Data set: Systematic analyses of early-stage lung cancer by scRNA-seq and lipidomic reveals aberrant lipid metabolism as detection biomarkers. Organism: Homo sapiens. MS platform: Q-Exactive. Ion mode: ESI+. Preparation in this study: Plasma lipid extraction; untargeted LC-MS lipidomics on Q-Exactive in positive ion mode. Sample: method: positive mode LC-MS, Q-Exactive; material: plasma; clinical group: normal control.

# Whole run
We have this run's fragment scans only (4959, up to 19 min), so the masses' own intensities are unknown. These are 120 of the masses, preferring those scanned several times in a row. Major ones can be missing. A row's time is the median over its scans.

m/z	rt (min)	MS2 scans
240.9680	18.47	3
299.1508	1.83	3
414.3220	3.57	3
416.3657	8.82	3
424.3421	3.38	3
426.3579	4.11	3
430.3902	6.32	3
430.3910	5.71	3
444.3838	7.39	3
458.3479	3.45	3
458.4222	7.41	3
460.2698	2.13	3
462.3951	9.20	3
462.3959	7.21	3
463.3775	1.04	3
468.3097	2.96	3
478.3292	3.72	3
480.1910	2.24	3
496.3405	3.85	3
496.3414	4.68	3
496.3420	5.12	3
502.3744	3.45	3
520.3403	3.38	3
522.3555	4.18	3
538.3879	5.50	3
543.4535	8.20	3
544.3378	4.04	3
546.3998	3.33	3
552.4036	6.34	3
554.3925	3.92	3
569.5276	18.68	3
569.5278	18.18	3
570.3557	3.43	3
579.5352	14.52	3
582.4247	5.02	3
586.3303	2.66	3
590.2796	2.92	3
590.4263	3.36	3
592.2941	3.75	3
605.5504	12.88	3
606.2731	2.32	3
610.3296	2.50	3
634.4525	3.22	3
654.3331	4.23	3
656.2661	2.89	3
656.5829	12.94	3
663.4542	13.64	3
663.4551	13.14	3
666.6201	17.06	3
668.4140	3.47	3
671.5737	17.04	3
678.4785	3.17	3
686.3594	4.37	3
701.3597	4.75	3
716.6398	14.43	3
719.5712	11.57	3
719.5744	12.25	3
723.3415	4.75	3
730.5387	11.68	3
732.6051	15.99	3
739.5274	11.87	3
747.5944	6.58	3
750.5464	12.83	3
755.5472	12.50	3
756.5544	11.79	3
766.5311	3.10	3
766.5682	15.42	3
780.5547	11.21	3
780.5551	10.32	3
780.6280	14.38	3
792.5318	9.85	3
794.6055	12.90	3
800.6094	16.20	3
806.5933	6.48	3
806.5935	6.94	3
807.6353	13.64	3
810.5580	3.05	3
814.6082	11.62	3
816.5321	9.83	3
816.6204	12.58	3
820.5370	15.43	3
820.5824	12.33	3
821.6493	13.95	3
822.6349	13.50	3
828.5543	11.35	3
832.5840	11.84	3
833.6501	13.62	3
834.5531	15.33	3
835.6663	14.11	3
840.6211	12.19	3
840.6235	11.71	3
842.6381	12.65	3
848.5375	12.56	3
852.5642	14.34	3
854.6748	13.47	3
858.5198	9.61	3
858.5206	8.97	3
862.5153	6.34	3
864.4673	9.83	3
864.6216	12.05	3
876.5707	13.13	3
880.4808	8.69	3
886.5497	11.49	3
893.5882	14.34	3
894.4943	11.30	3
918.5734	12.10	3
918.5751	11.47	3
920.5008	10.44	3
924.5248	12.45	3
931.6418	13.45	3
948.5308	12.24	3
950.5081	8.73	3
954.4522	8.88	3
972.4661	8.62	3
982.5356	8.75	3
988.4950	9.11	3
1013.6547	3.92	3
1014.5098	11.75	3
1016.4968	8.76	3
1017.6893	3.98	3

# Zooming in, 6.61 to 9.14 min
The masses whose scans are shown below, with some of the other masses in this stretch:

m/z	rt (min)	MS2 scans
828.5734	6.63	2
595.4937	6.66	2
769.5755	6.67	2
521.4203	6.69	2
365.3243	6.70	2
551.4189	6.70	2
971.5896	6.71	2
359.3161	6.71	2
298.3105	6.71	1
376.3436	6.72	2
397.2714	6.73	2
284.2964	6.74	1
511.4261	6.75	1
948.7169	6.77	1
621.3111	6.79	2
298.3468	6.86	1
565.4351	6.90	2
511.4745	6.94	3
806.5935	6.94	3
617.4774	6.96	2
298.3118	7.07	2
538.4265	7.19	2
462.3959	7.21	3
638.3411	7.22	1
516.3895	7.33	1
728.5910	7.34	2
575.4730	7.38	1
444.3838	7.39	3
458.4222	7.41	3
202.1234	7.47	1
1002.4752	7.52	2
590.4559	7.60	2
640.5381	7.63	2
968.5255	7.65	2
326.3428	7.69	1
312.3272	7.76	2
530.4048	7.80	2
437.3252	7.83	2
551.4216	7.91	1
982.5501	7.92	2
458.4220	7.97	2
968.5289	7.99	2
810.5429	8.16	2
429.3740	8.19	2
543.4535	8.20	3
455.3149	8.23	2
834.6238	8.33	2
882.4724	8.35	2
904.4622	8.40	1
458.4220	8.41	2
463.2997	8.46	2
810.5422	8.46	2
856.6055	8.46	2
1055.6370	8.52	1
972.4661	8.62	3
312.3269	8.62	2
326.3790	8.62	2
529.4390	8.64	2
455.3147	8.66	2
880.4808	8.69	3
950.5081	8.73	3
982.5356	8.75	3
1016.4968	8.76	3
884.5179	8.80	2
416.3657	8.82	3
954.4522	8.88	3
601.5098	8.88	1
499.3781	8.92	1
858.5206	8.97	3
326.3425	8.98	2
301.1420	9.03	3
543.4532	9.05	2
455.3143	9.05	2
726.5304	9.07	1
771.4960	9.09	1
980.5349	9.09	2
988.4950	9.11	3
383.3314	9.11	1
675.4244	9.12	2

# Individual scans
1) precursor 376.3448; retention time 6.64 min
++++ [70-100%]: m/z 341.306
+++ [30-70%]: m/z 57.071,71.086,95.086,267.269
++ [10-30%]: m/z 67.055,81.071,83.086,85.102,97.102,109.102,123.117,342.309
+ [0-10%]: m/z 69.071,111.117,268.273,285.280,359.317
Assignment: Tentative: MG 18:0 (C21H42O4, [M+NH4]+). Branching and the place of the chain on the backbone are not determined. (monoacylglycerol).
Assigned peaks: 71.086: C5H11+; 81.071: C6H9+; 83.086: C6H11+; 85.102: C6H13+; 95.086: C7H11+; 97.102: C7H13+; 109.102: C8H13+; 111.117: C8H15+; 123.117: C9H15+; 267.269: C18H35O+; 285.280: C18H37O2+ loss of C3H9NO2; 341.306: C21H41O3+ loss of H2O + NH3

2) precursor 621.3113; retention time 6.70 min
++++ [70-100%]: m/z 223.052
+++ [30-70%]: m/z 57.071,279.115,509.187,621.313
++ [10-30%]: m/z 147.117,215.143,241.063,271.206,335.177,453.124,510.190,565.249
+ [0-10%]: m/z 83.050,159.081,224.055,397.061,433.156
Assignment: Composition C33H51O7P2+; not identified further. Class: Benzene and substituted derivatives.
Assigned peaks: 57.071: C4H9+; 83.050: C5H7O+; 147.117: C11H15+; 159.081: C11H11O+; 215.143: C15H19O+; 241.063: C11H14O4P+; 271.206: C19H27O+; 397.061: C17H19O7P2+; 433.156: C19H31O7P2+; 453.124: C21H27O7P2+; 509.187: C25H35O7P2+; 565.249: C29H43O7P2+ loss of C4H8; 621.313: C33H51O7P2+ precursor

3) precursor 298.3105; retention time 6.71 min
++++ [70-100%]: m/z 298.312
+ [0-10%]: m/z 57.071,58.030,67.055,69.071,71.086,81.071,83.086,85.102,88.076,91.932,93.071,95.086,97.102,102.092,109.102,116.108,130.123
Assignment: Ion C19H40NO+, likely [M+H]+ of C19H39NO; structure open. Class: Fatty Acyls.
Candidates for C19H39NO [M+H]+, with the chance of each: N-methyloctadecanamide, CCCCCCCCCCCCCCCCCC(=O)NC: 0.49; nonadecanamide, CCCCCCCCCCCCCCCCCCC(N)=O: 0.07; other: 0.44
Assigned peaks: 57.071: C4H9+; 58.030: C2H4NO+; 67.055: C5H7+; 69.071: C5H9+; 71.086: C5H11+; 81.071: C6H9+; 83.086: C6H11+; 85.102: C6H13+; 88.076: C4H10NO+; 93.071: C7H9+; 95.086: C7H11+; 97.102: C7H13+; 102.092: C5H12NO+; 109.102: C8H13+; 116.108: C6H14NO+; 130.123: C7H16NO+; 298.312: C19H40NO+ precursor

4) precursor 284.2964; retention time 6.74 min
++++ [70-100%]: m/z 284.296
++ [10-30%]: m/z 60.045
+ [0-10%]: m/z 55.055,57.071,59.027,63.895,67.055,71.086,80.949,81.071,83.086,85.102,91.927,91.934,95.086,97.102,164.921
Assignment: Ion C18H38NO+, likely [M+H]+ of C18H37NO; structure open.
Candidates for C18H37NO [M+H]+, with the chance of each: N-hexadecylacetamide, CCCCCCCCCCCCCCCCNC(C)=O: 0.40; other: 0.60
Assigned peaks: 57.071: C4H9+; 60.045: C2H6NO+; 71.086: C5H11+; 81.071: C6H9+; 83.086: C6H11+; 85.102: C6H13+; 95.086: C7H11+; 97.102: C7H13+; 284.296: C18H38NO+ precursor

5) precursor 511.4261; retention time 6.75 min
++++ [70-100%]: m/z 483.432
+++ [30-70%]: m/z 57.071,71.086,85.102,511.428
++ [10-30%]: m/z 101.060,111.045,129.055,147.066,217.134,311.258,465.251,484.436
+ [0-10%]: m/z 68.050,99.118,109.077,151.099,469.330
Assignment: Tentative composition C33H55N2O2+.
Assigned peaks: 57.071: C4H9+; 68.050: C4H6N+; 71.086: C5H11+; 85.102: C6H13+; 99.118: C7H15+; 101.060: C5H9O2+; 109.077: C6H9N2+; 111.045: C6H7O2+; 217.134: C13H17N2O+; 483.432: C32H55N2O+ loss of CO; 511.428: C33H55N2O2+ precursor

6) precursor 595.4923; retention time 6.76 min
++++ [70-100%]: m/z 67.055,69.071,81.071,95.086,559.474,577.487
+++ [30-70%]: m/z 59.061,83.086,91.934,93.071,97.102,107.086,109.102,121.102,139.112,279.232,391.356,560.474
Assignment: Ion C36H67O6+, likely [M+H]+ of C36H66O6; structure open.
Assigned peaks: 67.055: C5H7+; 69.071: C5H9+; 81.071: C6H9+; 83.086: C6H11+; 93.071: C7H9+; 95.086: C7H11+; 97.102: C7H13+; 107.086: C8H11+; 109.102: C8H13+; 121.102: C9H13+; 139.112: C9H15O+; 279.232: C18H31O2+; 559.474: C36H63O4+ loss of 2 H2O; 577.487: C36H65O5+ loss of H2O

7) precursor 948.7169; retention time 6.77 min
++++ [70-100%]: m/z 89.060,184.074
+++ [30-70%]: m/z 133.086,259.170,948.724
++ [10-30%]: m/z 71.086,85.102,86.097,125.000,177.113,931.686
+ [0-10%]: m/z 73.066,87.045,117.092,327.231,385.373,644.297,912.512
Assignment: By mass alone: 89.060 C4H9O2+, 87.045 C4H7O2+, 86.097 C5H12N+, 85.102 C6H13+, 71.086 C5H11+. No formula scored well. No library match.

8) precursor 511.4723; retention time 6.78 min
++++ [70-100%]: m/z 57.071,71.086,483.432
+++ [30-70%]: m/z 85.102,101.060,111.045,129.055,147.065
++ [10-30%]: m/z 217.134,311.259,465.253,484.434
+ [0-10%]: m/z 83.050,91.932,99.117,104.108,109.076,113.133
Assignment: Composition C32H63O4+; not identified further. Class: Fatty Acyls.
Assigned peaks: 57.071: C4H9+; 71.086: C5H11+; 83.050: C5H7O+; 85.102: C6H13+; 99.117: C7H15+; 101.060: C5H9O2+; 111.045: C6H7O2+; 113.133: C8H17+; 129.055: C6H9O3+; 147.065: C6H11O4+; 311.259: C19H35O3+

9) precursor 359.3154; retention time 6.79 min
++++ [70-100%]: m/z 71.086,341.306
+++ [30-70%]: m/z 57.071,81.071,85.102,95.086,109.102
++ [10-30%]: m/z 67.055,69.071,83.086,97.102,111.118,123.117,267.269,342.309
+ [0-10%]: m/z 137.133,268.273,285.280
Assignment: Comes out with scan 1, and together they fit one molecule, C21H42O4, as [M+NH4]+ there and [M+H]+ here. MG 18:0, C21H42O4, [M+H]+ (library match). Class: monoacylglycerol.
Assigned peaks: 57.071: C4H9+; 67.055: C5H7+; 69.071: C5H9+; 71.086: C5H11+; 81.071: C6H9+; 83.086: C6H11+; 85.102: C6H13+; 95.086: C7H11+; 97.102: C7H13+; 109.102: C8H13+; 111.118: C8H15+; 123.117: C9H15+; 137.133: C10H17+; 267.269: C18H35O+ loss of C3H8O3; 285.280: C18H37O2+ loss of C3H6O2; 341.306: C21H41O3+ loss of H2O

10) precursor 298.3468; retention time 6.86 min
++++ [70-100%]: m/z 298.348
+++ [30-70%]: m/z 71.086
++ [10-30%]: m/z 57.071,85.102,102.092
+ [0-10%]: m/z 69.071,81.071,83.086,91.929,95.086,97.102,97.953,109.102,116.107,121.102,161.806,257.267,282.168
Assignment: Composition C20H44N+; not identified further. Class: Organonitrogen compounds.
Assigned peaks: 57.071: C4H9+; 69.071: C5H9+; 71.086: C5H11+; 83.086: C6H11+; 85.102: C6H13+; 97.102: C7H13+; 298.348: C20H44N+ precursor

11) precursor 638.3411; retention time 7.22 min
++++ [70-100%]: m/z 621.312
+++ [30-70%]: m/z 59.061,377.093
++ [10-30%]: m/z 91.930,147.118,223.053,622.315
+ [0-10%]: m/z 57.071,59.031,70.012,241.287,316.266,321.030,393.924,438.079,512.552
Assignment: Ion C33H54NO7P2+, likely [M+NH4]+ of C33H50O7P2; structure open. This scan alone may not settle the call.
Candidates for C33H50O7P2 [M+NH4]+, with the chance of each: CC(C)(C)c1ccc(OP2OCC3(CO2)COP(=O)(Oc2ccc(C(C)(C)C)cc2C(C)(C)C)OC3)c(C(C)(C)C)c1: 0.36; CC(C)(C)c1ccc(OP2(=O)OCC3(CO2)COP(=O)(c2ccc(C(C)(C)C)cc2C(C)(C)C)OC3)c(C(C)(C)C)c1 (in silico): 0.03; other: 0.61
Assigned peaks: 57.071: C4H9+; 147.118: C11H15+; 316.266: C21H34NO+; 377.093: C15H23O7P2+; 621.312: C33H51O7P2+ loss of NH3

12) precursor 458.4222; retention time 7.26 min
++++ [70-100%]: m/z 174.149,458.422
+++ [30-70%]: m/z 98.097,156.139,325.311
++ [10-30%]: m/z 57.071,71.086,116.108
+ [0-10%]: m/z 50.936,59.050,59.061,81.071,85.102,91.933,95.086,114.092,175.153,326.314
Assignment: Composition C27H56NO4+; not identified further. Class: Fatty Acyls.
Assigned peaks: 57.071: C4H9+; 59.050: C3H7O+; 71.086: C5H11+; 81.071: C6H9+; 85.102: C6H13+; 95.086: C7H11+; 98.097: C6H12N+; 114.092: C6H12NO+; 116.108: C6H14NO+; 156.139: C9H18NO+; 174.149: C9H20NO2+; 325.311: C21H41O2+; 458.422: C27H56NO4+ precursor

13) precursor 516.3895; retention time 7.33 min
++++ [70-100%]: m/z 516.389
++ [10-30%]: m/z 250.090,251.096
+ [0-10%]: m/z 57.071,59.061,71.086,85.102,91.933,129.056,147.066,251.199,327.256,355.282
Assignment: By mass alone: 85.102 C6H13+, 71.086 C5H11+, 59.061 C2H7N2+, 57.071 C4H9+. No formula scored well. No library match.

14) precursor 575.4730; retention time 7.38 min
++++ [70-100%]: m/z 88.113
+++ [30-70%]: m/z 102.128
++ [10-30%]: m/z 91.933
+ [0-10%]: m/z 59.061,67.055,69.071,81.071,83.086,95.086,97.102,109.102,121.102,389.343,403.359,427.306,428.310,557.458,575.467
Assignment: By mass alone: 102.128 C6H16N+, 95.086 C7H11+, 88.113 C5H14N+, 81.071 C6H9+, 69.071 C5H9+, 67.055 C5H7+, 59.061 C2H7N2+. No formula scored well. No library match.

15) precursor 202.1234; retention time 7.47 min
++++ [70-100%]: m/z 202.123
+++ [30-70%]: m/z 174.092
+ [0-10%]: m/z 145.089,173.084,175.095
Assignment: Composition C13H16NO+; not identified further.
Assigned peaks: 174.092: C11H12NO+ loss of C2H4; 202.123: C13H16NO+ precursor

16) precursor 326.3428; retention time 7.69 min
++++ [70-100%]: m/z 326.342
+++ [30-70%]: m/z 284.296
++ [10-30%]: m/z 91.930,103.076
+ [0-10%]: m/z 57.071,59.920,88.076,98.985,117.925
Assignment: Composition C21H44NO+; not identified further.
Candidates for C21H43NO [M+H]+, with the chance of each: N-propyloctadecanamide, CCCCCCCCCCCCCCCCCC(=O)NCCC: 0.22; N-propan-2-yloctadecanamide, CCCCCCCCCCCCCCCCCC(=O)NC(C)C: 0.08; other: 0.70
Assigned peaks: 57.071: C4H9+; 88.076: C4H10NO+; 284.296: C18H38NO+ loss of C3H6; 326.342: C21H44NO+ precursor

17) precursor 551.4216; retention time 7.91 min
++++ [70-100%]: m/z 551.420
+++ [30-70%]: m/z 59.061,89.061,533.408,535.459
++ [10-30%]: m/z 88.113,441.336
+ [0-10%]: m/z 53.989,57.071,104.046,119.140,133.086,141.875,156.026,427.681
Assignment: By mass alone: 89.061 C4H9O2+, 88.113 C5H14N+, 59.061 C2H7N2+, 57.071 C4H9+. No formula scored well. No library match.

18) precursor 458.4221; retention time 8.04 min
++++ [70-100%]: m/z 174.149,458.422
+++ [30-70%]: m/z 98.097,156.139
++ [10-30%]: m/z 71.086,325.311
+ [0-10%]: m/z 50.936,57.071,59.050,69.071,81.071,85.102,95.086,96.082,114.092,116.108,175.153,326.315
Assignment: Composition C27H56NO4+; not identified further. Class: Fatty Acyls.
Candidates for C27H55NO4 [M+H]+, with the chance of each: CCCCCCCCCCCCCCCCCC(=O)OC(C)CN(CC(C)O)CC(C)O (in silico): 0.12; other: 0.88
Assigned peaks: 57.071: C4H9+; 59.050: C3H7O+; 69.071: C5H9+; 71.086: C5H11+; 81.071: C6H9+; 85.102: C6H13+; 95.086: C7H11+; 98.097: C6H12N+; 114.092: C6H12NO+; 116.108: C6H14NO+; 156.139: C9H18NO+; 174.149: C9H20NO2+; 325.311: C21H41O2+; 458.422: C27H56NO4+ precursor

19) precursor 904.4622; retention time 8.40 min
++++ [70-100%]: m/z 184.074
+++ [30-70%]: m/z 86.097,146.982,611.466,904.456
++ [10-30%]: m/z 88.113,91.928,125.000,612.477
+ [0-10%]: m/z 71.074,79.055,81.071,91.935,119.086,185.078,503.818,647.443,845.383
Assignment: By mass alone: 88.113 C5H14N+, 86.097 C5H12N+. No formula scored well. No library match.

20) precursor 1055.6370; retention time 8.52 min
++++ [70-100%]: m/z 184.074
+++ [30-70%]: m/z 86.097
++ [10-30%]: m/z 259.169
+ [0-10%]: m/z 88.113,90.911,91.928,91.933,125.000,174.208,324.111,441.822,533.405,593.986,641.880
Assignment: By mass alone: 88.113 C5H14N+, 86.097 C5H12N+. No formula scored well. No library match.

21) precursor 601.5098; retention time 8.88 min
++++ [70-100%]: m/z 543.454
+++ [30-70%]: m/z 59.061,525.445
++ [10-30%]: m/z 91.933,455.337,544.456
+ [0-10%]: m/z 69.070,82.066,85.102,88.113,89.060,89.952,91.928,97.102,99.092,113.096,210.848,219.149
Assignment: By mass alone: 99.092 C5H11N2+, 89.060 C4H9O2+, 88.113 C5H14N+, 82.066 C5H8N+, 59.061 C2H7N2+. No formula scored well. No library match.

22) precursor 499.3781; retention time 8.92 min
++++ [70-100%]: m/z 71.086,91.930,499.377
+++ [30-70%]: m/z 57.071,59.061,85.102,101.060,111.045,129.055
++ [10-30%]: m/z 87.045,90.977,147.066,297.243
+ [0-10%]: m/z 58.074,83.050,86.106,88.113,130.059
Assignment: By mass alone: 88.113 C5H14N+, 87.045 C4H7O2+, 85.102 C6H13+, 71.086 C5H11+, 59.061 C2H7N2+, 57.071 C4H9+. No formula scored well. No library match.

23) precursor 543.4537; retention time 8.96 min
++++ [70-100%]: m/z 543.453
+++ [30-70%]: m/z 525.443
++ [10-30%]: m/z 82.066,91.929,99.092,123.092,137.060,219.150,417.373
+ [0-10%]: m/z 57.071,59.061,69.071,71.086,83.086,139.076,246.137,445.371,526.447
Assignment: Losses from the precursor: H2O to 525.443. Ranked ion formulas (unconfirmed): C34H59N2O3+, score 0.84. If right, neutral C34H58N2O3, [M+H]+. Under C34H59N2O3+: assigned ions: 525.443 C34H57N2O2+, 445.371 C29H49O3+, 417.373 C28H49O2+, 219.150 C13H19N2O+, 139.076 C8H11O2+, 137.060 C8H9O2+, 123.092 C7H11N2+, 99.092 C5H11N2+, 83.086 C6H11+, 82.066 C5H8N+, 71.086 C5H11+, 69.071 C5H9+, 59.061 C2H7N2+, 57.071 C4H9+. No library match.

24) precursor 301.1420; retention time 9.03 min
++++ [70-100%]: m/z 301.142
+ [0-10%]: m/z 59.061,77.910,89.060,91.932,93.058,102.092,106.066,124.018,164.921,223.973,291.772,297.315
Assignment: By mass alone: 106.066 C7H8N+, 89.060 C4H9O2+, 59.061 C2H7N2+. No formula scored well. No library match.

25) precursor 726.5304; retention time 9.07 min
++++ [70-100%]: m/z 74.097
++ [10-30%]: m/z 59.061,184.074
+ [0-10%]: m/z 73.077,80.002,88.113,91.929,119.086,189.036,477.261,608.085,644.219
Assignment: By mass alone: 74.097 C4H12N+, 73.077 C3H9N2+, 59.061 C2H7N2+. No formula scored well. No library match.

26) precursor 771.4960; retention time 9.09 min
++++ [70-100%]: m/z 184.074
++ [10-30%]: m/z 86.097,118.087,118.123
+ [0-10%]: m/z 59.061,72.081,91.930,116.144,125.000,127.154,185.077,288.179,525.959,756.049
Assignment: By mass alone: 118.123 C6H16NO+, 118.087 C5H12NO2+, 116.144 C7H18N+, 86.097 C5H12N+. No formula scored well. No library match.

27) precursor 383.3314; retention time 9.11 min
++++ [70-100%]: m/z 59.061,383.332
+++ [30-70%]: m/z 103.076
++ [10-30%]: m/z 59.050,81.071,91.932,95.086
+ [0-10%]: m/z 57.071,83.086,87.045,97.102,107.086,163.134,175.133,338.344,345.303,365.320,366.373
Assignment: Composition C27H43O+; not identified further. This scan alone may not settle the call.

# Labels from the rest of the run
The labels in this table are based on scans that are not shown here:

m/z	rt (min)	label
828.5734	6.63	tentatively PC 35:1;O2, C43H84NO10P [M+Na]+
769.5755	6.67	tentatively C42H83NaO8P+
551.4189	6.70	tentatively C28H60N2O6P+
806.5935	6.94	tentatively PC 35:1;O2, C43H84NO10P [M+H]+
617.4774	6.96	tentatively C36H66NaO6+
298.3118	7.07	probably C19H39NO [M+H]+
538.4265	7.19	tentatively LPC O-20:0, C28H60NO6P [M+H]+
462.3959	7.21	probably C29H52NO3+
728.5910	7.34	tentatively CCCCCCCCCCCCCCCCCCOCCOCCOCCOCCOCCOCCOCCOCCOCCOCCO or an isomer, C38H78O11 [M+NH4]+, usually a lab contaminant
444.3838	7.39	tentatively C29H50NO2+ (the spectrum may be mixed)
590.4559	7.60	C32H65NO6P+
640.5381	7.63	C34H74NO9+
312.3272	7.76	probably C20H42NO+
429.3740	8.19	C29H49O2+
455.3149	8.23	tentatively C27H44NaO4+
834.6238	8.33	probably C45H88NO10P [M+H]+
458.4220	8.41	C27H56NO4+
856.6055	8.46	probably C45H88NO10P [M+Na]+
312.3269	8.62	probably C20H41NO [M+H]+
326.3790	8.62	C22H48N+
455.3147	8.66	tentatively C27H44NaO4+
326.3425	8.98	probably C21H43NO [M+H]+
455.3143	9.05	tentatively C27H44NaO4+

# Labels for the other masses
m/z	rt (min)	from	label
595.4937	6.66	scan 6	probably C36H66O6 [M+H]+
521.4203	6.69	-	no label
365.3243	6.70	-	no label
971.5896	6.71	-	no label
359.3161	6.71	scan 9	putatively MG 18:0, C21H42O4 [M+H]+
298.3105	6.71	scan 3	probably C19H39NO [M+H]+
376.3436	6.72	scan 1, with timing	probably [M+NH4]+ of the molecule that gives 359.3161 (putatively MG 18:0)
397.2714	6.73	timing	probably [M+K]+ of the molecule that gives 359.3161 (putatively MG 18:0)
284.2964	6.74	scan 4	probably C18H37NO [M+H]+
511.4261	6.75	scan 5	tentatively C33H55N2O2+
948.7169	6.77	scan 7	no label
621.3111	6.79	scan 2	C33H51O7P2+
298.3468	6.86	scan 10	C20H44N+
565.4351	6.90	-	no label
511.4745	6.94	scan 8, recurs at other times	C32H63O4+ (perhaps background, or a peak's tail)
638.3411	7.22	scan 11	probably C33H50O7P2 [M+NH4]+
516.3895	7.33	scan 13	no label
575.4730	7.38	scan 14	no label
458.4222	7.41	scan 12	C27H56NO4+
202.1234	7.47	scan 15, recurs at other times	C13H16NO+ (perhaps background, or a peak's tail)
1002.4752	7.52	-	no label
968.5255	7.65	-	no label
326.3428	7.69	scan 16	C21H44NO+
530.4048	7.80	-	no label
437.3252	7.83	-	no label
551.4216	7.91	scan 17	no label
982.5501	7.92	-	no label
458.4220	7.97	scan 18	C27H56NO4+
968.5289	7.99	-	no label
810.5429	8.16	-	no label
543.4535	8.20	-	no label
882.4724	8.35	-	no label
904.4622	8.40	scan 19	no label
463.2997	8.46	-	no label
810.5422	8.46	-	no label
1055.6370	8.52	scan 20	no label
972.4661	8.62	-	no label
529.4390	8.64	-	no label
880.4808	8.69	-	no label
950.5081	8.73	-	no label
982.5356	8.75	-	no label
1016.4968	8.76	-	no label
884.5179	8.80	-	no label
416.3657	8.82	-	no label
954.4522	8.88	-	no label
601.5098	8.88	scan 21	no label
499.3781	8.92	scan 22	no label
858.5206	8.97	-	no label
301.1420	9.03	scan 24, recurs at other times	no label (perhaps background, or a peak's tail)
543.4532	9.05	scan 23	no label
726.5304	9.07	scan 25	no label
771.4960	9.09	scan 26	no label
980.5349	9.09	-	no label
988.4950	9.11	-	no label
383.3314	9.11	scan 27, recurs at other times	probably C27H43O+ (perhaps background, or a peak's tail)
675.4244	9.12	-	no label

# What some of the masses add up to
- At 6.71 min, 3 masses probably come from one molecule, putatively MG 18:0 (C21H42O4): 359.3161 [M+H]+, 376.3436 [M+NH4]+ and 397.2714 [M+K]+.